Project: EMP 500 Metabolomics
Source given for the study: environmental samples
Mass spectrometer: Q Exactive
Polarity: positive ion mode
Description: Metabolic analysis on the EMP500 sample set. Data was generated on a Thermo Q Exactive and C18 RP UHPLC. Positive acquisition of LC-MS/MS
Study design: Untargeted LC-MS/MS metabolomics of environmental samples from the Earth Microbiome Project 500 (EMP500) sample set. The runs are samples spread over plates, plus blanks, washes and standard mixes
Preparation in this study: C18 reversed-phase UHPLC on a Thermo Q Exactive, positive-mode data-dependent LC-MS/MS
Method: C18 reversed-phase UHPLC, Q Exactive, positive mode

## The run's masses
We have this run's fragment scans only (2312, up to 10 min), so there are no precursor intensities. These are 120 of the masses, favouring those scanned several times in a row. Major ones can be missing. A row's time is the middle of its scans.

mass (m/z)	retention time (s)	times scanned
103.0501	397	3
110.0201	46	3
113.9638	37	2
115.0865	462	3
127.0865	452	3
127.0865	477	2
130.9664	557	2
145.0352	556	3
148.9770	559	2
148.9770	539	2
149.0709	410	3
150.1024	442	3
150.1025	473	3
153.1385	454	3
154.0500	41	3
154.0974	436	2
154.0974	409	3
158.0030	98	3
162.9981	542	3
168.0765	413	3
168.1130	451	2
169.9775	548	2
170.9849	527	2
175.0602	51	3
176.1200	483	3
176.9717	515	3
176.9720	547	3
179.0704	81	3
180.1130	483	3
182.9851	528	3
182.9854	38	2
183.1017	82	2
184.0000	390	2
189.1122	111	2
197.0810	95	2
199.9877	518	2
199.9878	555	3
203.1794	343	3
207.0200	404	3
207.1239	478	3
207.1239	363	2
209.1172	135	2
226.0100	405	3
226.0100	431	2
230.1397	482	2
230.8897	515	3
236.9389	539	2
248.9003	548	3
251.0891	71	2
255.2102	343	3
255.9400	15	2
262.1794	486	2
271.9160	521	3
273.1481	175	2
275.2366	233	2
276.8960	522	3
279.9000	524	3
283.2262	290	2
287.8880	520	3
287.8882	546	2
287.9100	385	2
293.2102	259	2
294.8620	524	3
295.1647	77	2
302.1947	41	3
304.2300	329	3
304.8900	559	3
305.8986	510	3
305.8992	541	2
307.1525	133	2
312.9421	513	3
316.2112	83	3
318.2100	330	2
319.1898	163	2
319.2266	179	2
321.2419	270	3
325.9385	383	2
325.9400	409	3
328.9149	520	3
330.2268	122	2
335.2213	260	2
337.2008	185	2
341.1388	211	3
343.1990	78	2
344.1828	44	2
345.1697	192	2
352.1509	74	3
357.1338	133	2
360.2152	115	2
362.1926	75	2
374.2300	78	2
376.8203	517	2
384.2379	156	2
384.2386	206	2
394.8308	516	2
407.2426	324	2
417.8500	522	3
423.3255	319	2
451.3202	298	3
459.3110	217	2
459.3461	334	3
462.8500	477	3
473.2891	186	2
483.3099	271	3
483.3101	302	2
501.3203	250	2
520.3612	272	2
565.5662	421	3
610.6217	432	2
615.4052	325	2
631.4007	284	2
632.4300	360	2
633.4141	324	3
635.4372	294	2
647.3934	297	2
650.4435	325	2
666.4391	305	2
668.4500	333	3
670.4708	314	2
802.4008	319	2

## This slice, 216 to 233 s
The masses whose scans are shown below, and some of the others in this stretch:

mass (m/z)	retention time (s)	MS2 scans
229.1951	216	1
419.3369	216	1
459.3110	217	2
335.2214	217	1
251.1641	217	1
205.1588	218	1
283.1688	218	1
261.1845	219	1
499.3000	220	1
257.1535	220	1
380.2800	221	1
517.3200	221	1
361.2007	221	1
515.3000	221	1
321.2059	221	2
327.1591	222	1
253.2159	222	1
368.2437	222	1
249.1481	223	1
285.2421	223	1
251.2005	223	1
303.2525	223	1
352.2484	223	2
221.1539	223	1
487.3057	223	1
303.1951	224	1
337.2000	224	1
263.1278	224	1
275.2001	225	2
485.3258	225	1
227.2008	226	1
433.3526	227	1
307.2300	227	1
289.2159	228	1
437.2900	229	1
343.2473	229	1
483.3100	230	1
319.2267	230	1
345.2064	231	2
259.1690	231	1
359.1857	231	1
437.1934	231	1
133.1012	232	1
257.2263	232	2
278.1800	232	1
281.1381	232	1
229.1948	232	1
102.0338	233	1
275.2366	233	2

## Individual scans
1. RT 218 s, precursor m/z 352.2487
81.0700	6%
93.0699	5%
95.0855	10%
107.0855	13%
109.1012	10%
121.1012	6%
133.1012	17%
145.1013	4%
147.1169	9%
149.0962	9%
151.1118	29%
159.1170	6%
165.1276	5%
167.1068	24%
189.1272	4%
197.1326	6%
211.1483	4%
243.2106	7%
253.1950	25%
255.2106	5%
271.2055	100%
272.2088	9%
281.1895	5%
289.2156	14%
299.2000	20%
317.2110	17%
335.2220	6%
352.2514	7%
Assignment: C20H34NO4+; most likely C20H30O4 as [M+NH4]+. No structure assigned. Confidence 0.99.
Fragment ions:
81.0700 = C6H9+
93.0699 = C7H9+
95.0855 = C7H11+
107.0855 = C8H11+
109.1012 = C8H13+
149.0962 = C10H13O+
151.1118 = C10H15O+
165.1276 = C11H17O+
167.1068 = C10H15O2+
189.1272 = C13H17O+
243.2106 = C18H27+
253.1950 = C19H25+
255.2106 = C19H27+
271.2055 = C19H27O+
281.1895 = C20H25O+
289.2156 = C19H29O2+ (loss of CH5NO2)
299.2000 = C20H27O2+ (loss of 2 H2O + NH3)
317.2110 = C20H29O3+ (loss of H2O + NH3)
335.2220 = C20H31O4+ (loss of NH3)
352.2514 = C20H34NO4+ (precursor)

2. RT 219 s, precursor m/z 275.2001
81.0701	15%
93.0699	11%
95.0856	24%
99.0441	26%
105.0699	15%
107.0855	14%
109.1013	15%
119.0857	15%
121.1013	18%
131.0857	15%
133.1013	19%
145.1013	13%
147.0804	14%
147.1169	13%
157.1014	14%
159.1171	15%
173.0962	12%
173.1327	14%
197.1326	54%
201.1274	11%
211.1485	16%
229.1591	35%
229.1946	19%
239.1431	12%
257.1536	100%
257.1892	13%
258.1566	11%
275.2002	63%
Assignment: Ion formula C18H27O2+; adduct and structure open. Confidence 1.00.
Fragment ions:
81.0701 = C6H9+
93.0699 = C7H9+
95.0856 = C7H11+
99.0441 = C5H7O2+
105.0699 = C8H9+
107.0855 = C8H11+
109.1013 = C8H13+
119.0857 = C9H11+
147.0804 = C10H11O+
157.1014 = C12H13+
173.0962 = C12H13O+
173.1327 = C13H17+
197.1326 = C15H17+
201.1274 = C14H17O+ (loss of C4H10O)
211.1485 = C16H19+
229.1591 = C16H21O+ (loss of C2H6O)
229.1946 = C17H25+ (loss of CH2O2)
257.1892 = C18H25O+ (loss of H2O)
275.2002 = C18H27O2+ (precursor)

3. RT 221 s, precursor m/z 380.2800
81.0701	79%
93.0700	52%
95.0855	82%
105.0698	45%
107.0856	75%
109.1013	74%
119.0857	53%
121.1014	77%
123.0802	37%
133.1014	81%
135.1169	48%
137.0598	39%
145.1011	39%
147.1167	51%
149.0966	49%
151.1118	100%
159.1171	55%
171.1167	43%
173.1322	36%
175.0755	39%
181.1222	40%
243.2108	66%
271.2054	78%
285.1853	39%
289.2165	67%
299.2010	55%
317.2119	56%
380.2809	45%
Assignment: Ion formula C22H38NO4+; adduct and structure open. Confidence 0.98.
Fragment ions:
81.0701 = C6H9+
93.0700 = C7H9+
95.0855 = C7H11+
105.0698 = C8H9+
107.0856 = C8H11+
109.1013 = C8H13+
119.0857 = C9H11+
123.0802 = C8H11O+
135.1169 = C10H15+
137.0598 = C8H9O2+
149.0966 = C10H13O+
151.1118 = C10H15O+
171.1167 = C13H15+
173.1322 = C13H17+
175.0755 = C11H11O2+
181.1222 = C11H17O2+
243.2108 = C18H27+
271.2054 = C19H27O+
285.1853 = C19H25O2+
289.2165 = C19H29O2+ (loss of C3H9NO2)
299.2010 = C20H27O2+
317.2119 = C20H29O3+
380.2809 = C22H38NO4+ (precursor)

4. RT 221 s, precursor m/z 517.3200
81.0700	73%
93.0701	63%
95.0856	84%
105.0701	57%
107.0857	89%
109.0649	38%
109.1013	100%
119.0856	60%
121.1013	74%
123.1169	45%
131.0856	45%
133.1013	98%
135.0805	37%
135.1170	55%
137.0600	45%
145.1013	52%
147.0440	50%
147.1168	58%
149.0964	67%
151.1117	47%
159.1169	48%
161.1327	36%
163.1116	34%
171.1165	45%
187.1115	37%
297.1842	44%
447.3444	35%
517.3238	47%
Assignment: Ion formula probably C27H49O7S+. Another ion of the same compound would help confirm this. Confidence 0.50.
Fragment ions:
81.0700 = C6H9+
93.0701 = C7H9+
95.0856 = C7H11+
105.0701 = C8H9+
107.0857 = C8H11+
109.0649 = C7H9O+
109.1013 = C8H13+
119.0856 = C9H11+
123.1169 = C9H15+
135.0805 = C9H11O+
135.1170 = C10H15+
137.0600 = C8H9O2+
147.0440 = C9H7O2+
149.0964 = C10H13O+
151.1117 = C10H15O+
161.1327 = C12H17+
163.1116 = C11H15O+
171.1165 = C13H15+
187.1115 = C13H15O+
517.3238 = C27H49O7S+ (precursor)

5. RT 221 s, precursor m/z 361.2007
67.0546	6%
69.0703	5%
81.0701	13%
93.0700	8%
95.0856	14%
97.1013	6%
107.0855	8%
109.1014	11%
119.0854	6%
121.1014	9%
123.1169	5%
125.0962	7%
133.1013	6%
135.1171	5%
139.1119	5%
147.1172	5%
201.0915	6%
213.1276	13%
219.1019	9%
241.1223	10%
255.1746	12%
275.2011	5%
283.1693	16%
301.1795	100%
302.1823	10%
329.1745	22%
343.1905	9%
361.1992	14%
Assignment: Ion formula C21H29O5+; adduct and structure open. Confidence 1.00.
Fragment ions:
67.0546 = C5H7+
69.0703 = C5H9+
81.0701 = C6H9+
93.0700 = C7H9+
95.0856 = C7H11+
97.1013 = C7H13+
107.0855 = C8H11+
109.1014 = C8H13+
119.0854 = C9H11+
123.1169 = C9H15+
125.0962 = C8H13O+
135.1171 = C10H15+
139.1119 = C9H15O+
201.0915 = C13H13O2+
213.1276 = C15H17O+
219.1019 = C13H15O3+
241.1223 = C16H17O2+
255.1746 = C18H23O+
275.2011 = C18H27O2+ (loss of C3H2O3)
283.1693 = C19H23O2+ (loss of C2H6O3)
301.1795 = C19H25O3+ (loss of C2H4O2)
329.1745 = C20H25O4+ (loss of CH4O)
343.1905 = C21H27O4+ (loss of H2O)
361.1992 = C21H29O5+ (precursor)

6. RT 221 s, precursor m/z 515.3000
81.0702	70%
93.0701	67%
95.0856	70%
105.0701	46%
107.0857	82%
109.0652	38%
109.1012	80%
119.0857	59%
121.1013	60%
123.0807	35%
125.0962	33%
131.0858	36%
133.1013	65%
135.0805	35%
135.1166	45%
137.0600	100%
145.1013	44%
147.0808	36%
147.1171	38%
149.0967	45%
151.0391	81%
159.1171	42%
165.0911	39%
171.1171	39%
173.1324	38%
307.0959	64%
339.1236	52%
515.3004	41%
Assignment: Ion formula C30H43O7+; adduct and structure open. Confidence 0.94.
Fragment ions:
81.0702 = C6H9+
93.0701 = C7H9+
95.0856 = C7H11+
105.0701 = C8H9+
107.0857 = C8H11+
109.0652 = C7H9O+
109.1012 = C8H13+
119.0857 = C9H11+
123.0807 = C8H11O+
125.0962 = C8H13O+
135.0805 = C9H11O+
135.1166 = C10H15+
137.0600 = C8H9O2+
147.0808 = C10H11O+
149.0967 = C10H13O+
151.0391 = C8H7O3+
165.0911 = C10H13O2+
171.1171 = C13H15+
173.1324 = C13H17+
515.3004 = C30H43O7+ (precursor)

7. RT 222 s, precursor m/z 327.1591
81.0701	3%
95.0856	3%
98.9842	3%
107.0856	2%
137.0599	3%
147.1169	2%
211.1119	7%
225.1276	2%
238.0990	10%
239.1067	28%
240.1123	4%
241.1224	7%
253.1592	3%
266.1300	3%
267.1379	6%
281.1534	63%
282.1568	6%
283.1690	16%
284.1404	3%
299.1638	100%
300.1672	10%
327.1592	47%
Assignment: Ion formula C20H23O4+; adduct and structure open. Confidence 1.00.
Fragment ions:
211.1119 = C15H15O+
239.1067 = C16H15O2+ (loss of C4H8O2)
241.1224 = C16H17O2+ (loss of C4H6O2)
267.1379 = C18H19O2+ (loss of C2H4O2)
281.1534 = C19H21O2+ (loss of CH2O2)
283.1690 = C19H23O2+ (loss of CO2)
299.1638 = C19H23O3+ (loss of CO)
327.1592 = C20H23O4+ (precursor)

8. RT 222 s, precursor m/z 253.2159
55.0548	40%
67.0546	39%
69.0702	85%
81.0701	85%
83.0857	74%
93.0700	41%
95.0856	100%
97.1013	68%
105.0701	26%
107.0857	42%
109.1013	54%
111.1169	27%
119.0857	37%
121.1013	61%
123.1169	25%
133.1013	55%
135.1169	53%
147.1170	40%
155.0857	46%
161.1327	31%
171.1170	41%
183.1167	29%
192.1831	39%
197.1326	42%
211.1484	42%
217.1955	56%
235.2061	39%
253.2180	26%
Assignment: Ion formula C16H29O2+; adduct and structure open. Confidence 1.00. Class: Fatty Acyls.
Fragment ions:
55.0548 = C4H7+
67.0546 = C5H7+
69.0702 = C5H9+
81.0701 = C6H9+
83.0857 = C6H11+
93.0700 = C7H9+
95.0856 = C7H11+
97.1013 = C7H13+
105.0701 = C8H9+
107.0857 = C8H11+
109.1013 = C8H13+
111.1169 = C8H15+
119.0857 = C9H11+
123.1169 = C9H15+
135.1169 = C10H15+
217.1955 = C16H25+ (loss of 2 H2O)
235.2061 = C16H27O+ (loss of H2O)
253.2180 = C16H29O2+ (precursor)

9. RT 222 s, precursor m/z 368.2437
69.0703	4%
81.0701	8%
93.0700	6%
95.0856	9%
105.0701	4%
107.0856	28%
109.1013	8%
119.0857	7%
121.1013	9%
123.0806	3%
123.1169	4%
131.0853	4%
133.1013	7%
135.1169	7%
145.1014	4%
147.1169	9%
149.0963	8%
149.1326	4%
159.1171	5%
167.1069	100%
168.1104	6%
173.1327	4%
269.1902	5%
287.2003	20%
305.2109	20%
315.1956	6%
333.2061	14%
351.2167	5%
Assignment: Ion formula C20H34NO5+; adduct and structure open. A better scan would help confirm this. Confidence 0.92.
Fragment ions:
81.0701 = C6H9+
93.0700 = C7H9+
95.0856 = C7H11+
105.0701 = C8H9+
107.0856 = C8H11+
109.1013 = C8H13+
119.0857 = C9H11+
123.1169 = C9H15+
135.1169 = C10H15+
149.0963 = C10H13O+
167.1069 = C10H15O2+
173.1327 = C13H17+
269.1902 = C19H25O+
287.2003 = C19H27O2+
305.2109 = C19H29O3+ (loss of CH5NO2)
315.1956 = C20H27O3+ (loss of 2 H2O + NH3)
333.2061 = C20H29O4+ (loss of H2O + NH3)
351.2167 = C20H31O5+ (loss of NH3)

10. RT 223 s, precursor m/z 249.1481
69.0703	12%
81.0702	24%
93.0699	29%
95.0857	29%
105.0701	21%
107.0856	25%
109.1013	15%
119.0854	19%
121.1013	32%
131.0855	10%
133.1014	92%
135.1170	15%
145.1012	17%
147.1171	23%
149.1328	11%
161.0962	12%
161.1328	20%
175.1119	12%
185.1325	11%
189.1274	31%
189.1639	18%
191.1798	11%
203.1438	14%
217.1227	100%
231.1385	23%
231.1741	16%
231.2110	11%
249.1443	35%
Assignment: Ion formula C15H21O3+; adduct and structure open. Confidence 1.00.
Fragment ions:
69.0703 = C5H9+
81.0702 = C6H9+
93.0699 = C7H9+
95.0857 = C7H11+
105.0701 = C8H9+
107.0856 = C8H11+
109.1013 = C8H13+
119.0854 = C9H11+
135.1170 = C10H15+
149.1328 = C11H17+
161.0962 = C11H13O+ (loss of C4H8O2)
161.1328 = C12H17+ (loss of C3H4O3)
175.1119 = C12H15O+ (loss of C3H6O2)
185.1325 = C14H17+ (loss of CH2O2 + H2O)
189.1274 = C13H17O+ (loss of C2H4O2)
203.1438 = C14H19O+ (loss of CH2O2)
217.1227 = C14H17O2+ (loss of CH4O)
231.1385 = C15H19O2+ (loss of H2O)

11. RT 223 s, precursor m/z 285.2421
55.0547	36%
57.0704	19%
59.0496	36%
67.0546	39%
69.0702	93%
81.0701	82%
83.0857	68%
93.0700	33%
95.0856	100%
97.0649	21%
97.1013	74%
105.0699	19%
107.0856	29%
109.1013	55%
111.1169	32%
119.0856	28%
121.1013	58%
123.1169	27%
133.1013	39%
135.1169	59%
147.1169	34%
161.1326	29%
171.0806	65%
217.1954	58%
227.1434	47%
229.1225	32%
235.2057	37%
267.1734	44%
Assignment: Ion formula C17H33O3+; adduct and structure open. Confidence 1.00. Class: Fatty Acyls.
Fragment ions:
55.0547 = C4H7+
57.0704 = C4H9+
59.0496 = C3H7O+
67.0546 = C5H7+
69.0702 = C5H9+
81.0701 = C6H9+
83.0857 = C6H11+
93.0700 = C7H9+
95.0856 = C7H11+
97.0649 = C6H9O+
97.1013 = C7H13+
105.0699 = C8H9+
107.0856 = C8H11+
109.1013 = C8H13+
111.1169 = C8H15+
119.0856 = C9H11+
123.1169 = C9H15+
135.1169 = C10H15+
217.1954 = C16H25+
235.2057 = C16H27O+

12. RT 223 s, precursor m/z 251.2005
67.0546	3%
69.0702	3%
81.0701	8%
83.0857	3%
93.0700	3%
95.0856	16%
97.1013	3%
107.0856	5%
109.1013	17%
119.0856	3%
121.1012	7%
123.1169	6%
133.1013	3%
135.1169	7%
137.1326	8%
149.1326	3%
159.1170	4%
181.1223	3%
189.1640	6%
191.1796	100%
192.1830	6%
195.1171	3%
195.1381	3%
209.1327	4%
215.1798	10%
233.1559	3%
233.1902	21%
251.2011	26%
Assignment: C16H27O2+; most likely C16H26O2 as [M+H]+. No structure assigned. Confidence 0.98.
Candidates for C16H26O2 [M+H]+, with the chance of each:
0.23 Sclareolide, CC1(C)CCCC2(C)C1CCC1(C)OC(=O)CC12
0.77 other
Fragment ions:
81.0701 = C6H9+
95.0856 = C7H11+
107.0856 = C8H11+
109.1013 = C8H13+
123.1169 = C9H15+
135.1169 = C10H15+
137.1326 = C10H17+
189.1640 = C14H21+ (loss of C2H6O2)
191.1796 = C14H23+ (loss of C2H4O2)
215.1798 = C16H23+ (loss of 2 H2O)
233.1902 = C16H25O+ (loss of H2O)
251.2011 = C16H27O2+ (precursor)

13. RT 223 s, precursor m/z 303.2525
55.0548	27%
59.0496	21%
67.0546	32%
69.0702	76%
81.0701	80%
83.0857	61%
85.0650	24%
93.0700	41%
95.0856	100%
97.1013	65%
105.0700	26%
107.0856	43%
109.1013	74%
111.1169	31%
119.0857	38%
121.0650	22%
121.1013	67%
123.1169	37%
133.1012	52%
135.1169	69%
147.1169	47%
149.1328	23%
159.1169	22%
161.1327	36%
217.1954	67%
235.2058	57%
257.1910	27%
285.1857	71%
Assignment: C17H35O4+; most likely C17H34O4 as [M+H]+. No structure assigned. Confidence 0.98.
Fragment ions:
55.0548 = C4H7+
59.0496 = C3H7O+
67.0546 = C5H7+
69.0702 = C5H9+
81.0701 = C6H9+
83.0857 = C6H11+
85.0650 = C5H9O+
93.0700 = C7H9+
95.0856 = C7H11+
97.1013 = C7H13+
105.0700 = C8H9+
107.0856 = C8H11+
109.1013 = C8H13+
111.1169 = C8H15+
119.0857 = C9H11+
121.0650 = C8H9O+
123.1169 = C9H15+
135.1169 = C10H15+
149.1328 = C11H17+
161.1327 = C12H17+
217.1954 = C16H25+
235.2058 = C16H27O+

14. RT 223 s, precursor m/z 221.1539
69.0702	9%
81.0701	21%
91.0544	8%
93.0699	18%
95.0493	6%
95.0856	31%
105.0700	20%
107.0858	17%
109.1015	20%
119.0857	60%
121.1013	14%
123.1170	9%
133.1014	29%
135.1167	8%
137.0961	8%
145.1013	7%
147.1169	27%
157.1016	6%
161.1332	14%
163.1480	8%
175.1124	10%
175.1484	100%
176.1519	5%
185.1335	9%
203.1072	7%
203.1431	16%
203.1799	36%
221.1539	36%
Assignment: Ion formula C14H21O2+; adduct and structure open. Confidence 1.00.
Fragment ions:
69.0702 = C5H9+
81.0701 = C6H9+
91.0544 = C7H7+
93.0699 = C7H9+
95.0493 = C6H7O+
95.0856 = C7H11+
105.0700 = C8H9+
107.0858 = C8H11+
109.1015 = C8H13+
119.0857 = C9H11+
123.1170 = C9H15+ (loss of C5H6O2)
135.1167 = C10H15+ (loss of C4H6O2)
137.0961 = C9H13O+ (loss of C5H8O)
157.1016 = C12H13+
161.1332 = C12H17+ (loss of C2H4O2)
163.1480 = C12H19+ (loss of C2H2O2)
175.1124 = C12H15O+ (loss of C2H6O)
175.1484 = C13H19+ (loss of CH2O2)
185.1335 = C14H17+ (loss of 2 H2O)
203.1431 = C14H19O+ (loss of H2O)
221.1539 = C14H21O2+ (precursor)

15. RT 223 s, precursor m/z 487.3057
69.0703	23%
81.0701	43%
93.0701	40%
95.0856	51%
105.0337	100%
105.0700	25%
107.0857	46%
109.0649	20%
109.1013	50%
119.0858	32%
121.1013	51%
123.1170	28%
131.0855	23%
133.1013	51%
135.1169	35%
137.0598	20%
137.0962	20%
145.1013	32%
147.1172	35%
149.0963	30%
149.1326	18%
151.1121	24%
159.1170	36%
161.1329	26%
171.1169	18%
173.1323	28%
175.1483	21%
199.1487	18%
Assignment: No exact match. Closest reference: Alisol C monoacetate, CC(=O)OC(CC(C)C1=C2CC(O)C3C4(C)CCC(=O)C(C)(C)C4CCC3(C)C2(C)CC1=O)C1OC1(C)C ([M+H]+ 529.3524), shifted by -42.0470 (-C3H6). That gives C29H42O6 ([M+H]+). Treat the relationship as a lead only.
Fragment ions:
69.0703 = C5H9+
81.0701 = C6H9+
93.0701 = C7H9+
95.0856 = C7H11+
105.0337 = C7H5O+
105.0700 = C8H9+
107.0857 = C8H11+
109.0649 = C7H9O+
109.1013 = C8H13+
119.0858 = C9H11+
123.1170 = C9H15+
135.1169 = C10H15+
137.0962 = C9H13O+
149.0963 = C10H13O+
149.1326 = C11H17+
151.1121 = C10H15O+
161.1329 = C12H17+
171.1169 = C13H15+
173.1323 = C13H17+
199.1487 = C15H19+

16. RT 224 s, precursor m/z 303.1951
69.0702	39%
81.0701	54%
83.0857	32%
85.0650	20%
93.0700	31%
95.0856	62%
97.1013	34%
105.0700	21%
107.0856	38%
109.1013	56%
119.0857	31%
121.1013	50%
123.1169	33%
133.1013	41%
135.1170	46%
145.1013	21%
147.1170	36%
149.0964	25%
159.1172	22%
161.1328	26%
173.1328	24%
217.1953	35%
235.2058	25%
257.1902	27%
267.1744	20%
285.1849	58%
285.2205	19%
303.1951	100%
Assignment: Ion formula C19H27O3+; adduct and structure open. Confidence 0.99.
Fragment ions:
69.0702 = C5H9+
81.0701 = C6H9+
83.0857 = C6H11+
85.0650 = C5H9O+
93.0700 = C7H9+
95.0856 = C7H11+
97.1013 = C7H13+
105.0700 = C8H9+
107.0856 = C8H11+
109.1013 = C8H13+
119.0857 = C9H11+
123.1169 = C9H15+
135.1170 = C10H15+
149.0964 = C10H13O+
161.1328 = C12H17+
173.1328 = C13H17+
217.1953 = C16H25+ (loss of C3H2O3)
257.1902 = C18H25O+ (loss of CH2O2)
267.1744 = C19H23O+ (loss of 2 H2O)
285.1849 = C19H25O2+ (loss of H2O)
303.1951 = C19H27O3+ (precursor)

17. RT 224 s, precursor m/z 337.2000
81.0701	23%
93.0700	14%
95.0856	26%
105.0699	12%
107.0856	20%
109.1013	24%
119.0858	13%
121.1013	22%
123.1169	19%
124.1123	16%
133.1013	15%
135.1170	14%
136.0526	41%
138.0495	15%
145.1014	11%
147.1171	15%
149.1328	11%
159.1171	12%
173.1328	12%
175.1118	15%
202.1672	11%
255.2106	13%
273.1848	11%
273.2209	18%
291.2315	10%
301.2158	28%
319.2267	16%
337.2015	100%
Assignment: Ion formula C19H29O5+; adduct and structure open. Another ion of the same compound would help confirm this. Confidence 0.93.
Fragment ions:
81.0701 = C6H9+
93.0700 = C7H9+
95.0856 = C7H11+
105.0699 = C8H9+
107.0856 = C8H11+
109.1013 = C8H13+
119.0858 = C9H11+
123.1169 = C9H15+
135.1170 = C10H15+
136.0526 = C8H8O2+•
149.1328 = C11H17+
173.1328 = C13H17+
175.1118 = C12H15O+
273.1848 = C18H25O2+ (loss of CH2O2 + H2O)
337.2015 = C19H29O5+ (precursor)

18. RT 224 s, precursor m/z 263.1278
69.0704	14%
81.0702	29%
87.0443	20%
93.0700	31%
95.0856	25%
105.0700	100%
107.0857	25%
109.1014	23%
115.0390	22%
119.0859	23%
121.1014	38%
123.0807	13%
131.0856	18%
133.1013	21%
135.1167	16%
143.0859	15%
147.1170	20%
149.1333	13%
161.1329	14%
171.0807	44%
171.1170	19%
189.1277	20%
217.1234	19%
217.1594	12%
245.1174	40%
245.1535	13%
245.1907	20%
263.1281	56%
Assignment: Ion formula C15H19O4+; adduct and structure open. Confidence 0.99.
Fragment ions:
69.0704 = C5H9+
81.0702 = C6H9+
87.0443 = C4H7O2+
93.0700 = C7H9+
95.0856 = C7H11+
105.0700 = C8H9+
107.0857 = C8H11+
109.1014 = C8H13+
115.0390 = C5H7O3+
119.0859 = C9H11+
123.0807 = C8H11O+
135.1167 = C10H15+
143.0859 = C11H11+
149.1333 = C11H17+
161.1329 = C12H17+
171.0807 = C12H11O+ (loss of C3H8O3)
171.1170 = C13H15+ (loss of C2H4O4)
189.1277 = C13H17O+ (loss of C2H2O3)
217.1234 = C14H17O2+ (loss of CH2O2)
245.1174 = C15H17O3+ (loss of H2O)
263.1281 = C15H19O4+ (precursor)

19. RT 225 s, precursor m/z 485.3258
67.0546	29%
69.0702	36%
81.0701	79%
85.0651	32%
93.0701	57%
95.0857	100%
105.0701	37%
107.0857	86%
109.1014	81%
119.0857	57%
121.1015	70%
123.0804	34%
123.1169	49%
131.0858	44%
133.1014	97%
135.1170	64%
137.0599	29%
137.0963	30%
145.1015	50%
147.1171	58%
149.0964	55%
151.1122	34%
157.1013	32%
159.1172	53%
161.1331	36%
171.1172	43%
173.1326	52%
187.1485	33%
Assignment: Ion formula C30H45O5+; adduct and structure open. Confidence 1.00.
Fragment ions:
67.0546 = C5H7+
69.0702 = C5H9+
81.0701 = C6H9+
85.0651 = C5H9O+
93.0701 = C7H9+
95.0857 = C7H11+
105.0701 = C8H9+
107.0857 = C8H11+
109.1014 = C8H13+
119.0857 = C9H11+
123.0804 = C8H11O+
123.1169 = C9H15+
135.1170 = C10H15+
137.0599 = C8H9O2+
137.0963 = C9H13O+
149.0964 = C10H13O+
151.1122 = C10H15O+
157.1013 = C12H13+
161.1331 = C12H17+
171.1172 = C13H15+
173.1326 = C13H17+
187.1485 = C14H19+

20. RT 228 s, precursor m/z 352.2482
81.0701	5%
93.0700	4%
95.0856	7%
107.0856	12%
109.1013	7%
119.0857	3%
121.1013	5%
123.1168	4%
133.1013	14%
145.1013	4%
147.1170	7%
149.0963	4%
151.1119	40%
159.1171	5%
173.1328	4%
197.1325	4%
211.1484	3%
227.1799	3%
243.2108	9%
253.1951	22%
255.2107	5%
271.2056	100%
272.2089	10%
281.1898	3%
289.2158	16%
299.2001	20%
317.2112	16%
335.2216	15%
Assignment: C20H34NO4+; most likely C20H30O4 as [M+NH4]+. No structure assigned. Confidence 0.99.
Fragment ions:
81.0701 = C6H9+
95.0856 = C7H11+
107.0856 = C8H11+
109.1013 = C8H13+
149.0963 = C10H13O+
151.1119 = C10H15O+
243.2108 = C18H27+
253.1951 = C19H25+
255.2107 = C19H27+
271.2056 = C19H27O+
289.2158 = C19H29O2+ (loss of CH5NO2)
299.2001 = C20H27O2+ (loss of 2 H2O + NH3)
317.2112 = C20H29O3+ (loss of H2O + NH3)
335.2216 = C20H31O4+ (loss of NH3)

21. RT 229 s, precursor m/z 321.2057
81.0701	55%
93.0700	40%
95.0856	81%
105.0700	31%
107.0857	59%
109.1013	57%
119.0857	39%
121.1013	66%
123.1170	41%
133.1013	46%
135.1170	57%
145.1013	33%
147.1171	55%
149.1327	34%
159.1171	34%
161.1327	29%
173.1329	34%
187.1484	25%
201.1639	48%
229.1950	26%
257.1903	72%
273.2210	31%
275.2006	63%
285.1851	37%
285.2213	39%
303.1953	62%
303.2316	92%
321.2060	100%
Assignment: Ion formula C19H29O4+; adduct and structure open. Confidence 1.00.
Fragment ions:
81.0701 = C6H9+
93.0700 = C7H9+
95.0856 = C7H11+
105.0700 = C8H9+
107.0857 = C8H11+
109.1013 = C8H13+
119.0857 = C9H11+
123.1170 = C9H15+
135.1170 = C10H15+
149.1327 = C11H17+
161.1327 = C12H17+
173.1329 = C13H17+
187.1484 = C14H19+
201.1639 = C15H21+
229.1950 = C17H25+ (loss of C2H4O4)
257.1903 = C18H25O+ (loss of CH2O2 + H2O)
275.2006 = C18H27O2+ (loss of CH2O2)
285.1851 = C19H25O2+ (loss of 2 H2O)
303.1953 = C19H27O3+ (loss of H2O)
321.2060 = C19H29O4+ (precursor)

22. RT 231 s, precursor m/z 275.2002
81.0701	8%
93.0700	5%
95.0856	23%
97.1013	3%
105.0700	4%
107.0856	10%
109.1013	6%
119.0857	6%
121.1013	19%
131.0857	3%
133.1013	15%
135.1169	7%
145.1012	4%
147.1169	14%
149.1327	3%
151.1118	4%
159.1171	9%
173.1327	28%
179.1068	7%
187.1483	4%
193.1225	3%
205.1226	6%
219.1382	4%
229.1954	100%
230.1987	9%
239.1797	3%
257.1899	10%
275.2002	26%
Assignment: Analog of (5xi,9xi,13alpha)-Pimara-7,15-dien-18-oic acid (C=CC1(C)CCC2C(=CCC3C(C)(C(=O)O)CCCC23C)C1); mass difference -28.0313, -C2H4. Formula C18H26O2, [M+H]+. Treat the relationship as a lead only.
Fragment ions:
81.0701 = C6H9+
93.0700 = C7H9+
95.0856 = C7H11+
97.1013 = C7H13+
105.0700 = C8H9+
107.0856 = C8H11+
109.1013 = C8H13+
119.0857 = C9H11+
135.1169 = C10H15+
149.1327 = C11H17+
151.1118 = C10H15O+
173.1327 = C13H17+
179.1068 = C11H15O2+ (loss of C7H12)
187.1483 = C14H19+ (loss of C4H8O2)
193.1225 = C12H17O2+ (loss of C6H10)
219.1382 = C14H19O2+ (loss of C4H8)
229.1954 = C17H25+ (loss of CH2O2)
239.1797 = C18H23+ (loss of 2 H2O)
257.1899 = C18H25O+ (loss of H2O)
275.2002 = C18H27O2+ (precursor)

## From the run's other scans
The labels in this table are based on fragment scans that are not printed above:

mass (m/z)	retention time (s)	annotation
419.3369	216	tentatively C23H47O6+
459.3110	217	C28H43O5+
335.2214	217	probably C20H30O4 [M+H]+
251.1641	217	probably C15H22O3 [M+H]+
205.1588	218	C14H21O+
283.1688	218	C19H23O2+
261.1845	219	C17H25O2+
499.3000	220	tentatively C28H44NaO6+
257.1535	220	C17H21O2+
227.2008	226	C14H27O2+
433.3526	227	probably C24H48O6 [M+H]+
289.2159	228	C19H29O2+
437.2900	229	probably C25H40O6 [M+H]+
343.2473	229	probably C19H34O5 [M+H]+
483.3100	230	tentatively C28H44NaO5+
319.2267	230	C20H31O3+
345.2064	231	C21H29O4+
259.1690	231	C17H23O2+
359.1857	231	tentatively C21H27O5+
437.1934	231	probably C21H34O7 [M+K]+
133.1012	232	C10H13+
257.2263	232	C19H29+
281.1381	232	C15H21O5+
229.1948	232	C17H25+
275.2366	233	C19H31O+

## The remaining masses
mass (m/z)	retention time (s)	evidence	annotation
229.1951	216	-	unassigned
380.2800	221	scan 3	C22H38NO4+
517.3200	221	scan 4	tentatively C27H49O7S+
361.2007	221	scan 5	C21H29O5+
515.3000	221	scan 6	C30H43O7+
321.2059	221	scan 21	C19H29O4+
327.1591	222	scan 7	C20H23O4+
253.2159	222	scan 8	C16H29O2+
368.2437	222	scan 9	probably C20H34NO5+
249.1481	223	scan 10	C15H21O3+
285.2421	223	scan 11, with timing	probably [M+H-H2O]+ of the molecule that gives 303.2525 (C17H34O4)
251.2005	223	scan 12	probably C16H26O2 [M+H]+
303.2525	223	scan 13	probably C17H34O4 [M+H]+
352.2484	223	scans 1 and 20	probably C20H30O4 [M+NH4]+
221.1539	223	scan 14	C14H21O2+
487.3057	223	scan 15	probably C29H42O6 [M+H]+
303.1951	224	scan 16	C19H27O3+
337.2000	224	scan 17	probably C19H29O5+
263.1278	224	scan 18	C15H19O4+
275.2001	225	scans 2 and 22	probably C18H26O2 [M+H]+
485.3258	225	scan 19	C30H45O5+
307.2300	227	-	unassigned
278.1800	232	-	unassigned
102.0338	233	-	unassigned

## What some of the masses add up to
- At 223 s, 2 masses probably come from one molecule, C17H34O4: 303.2525 [M+H]+ and 285.2421 [M+H-H2O]+.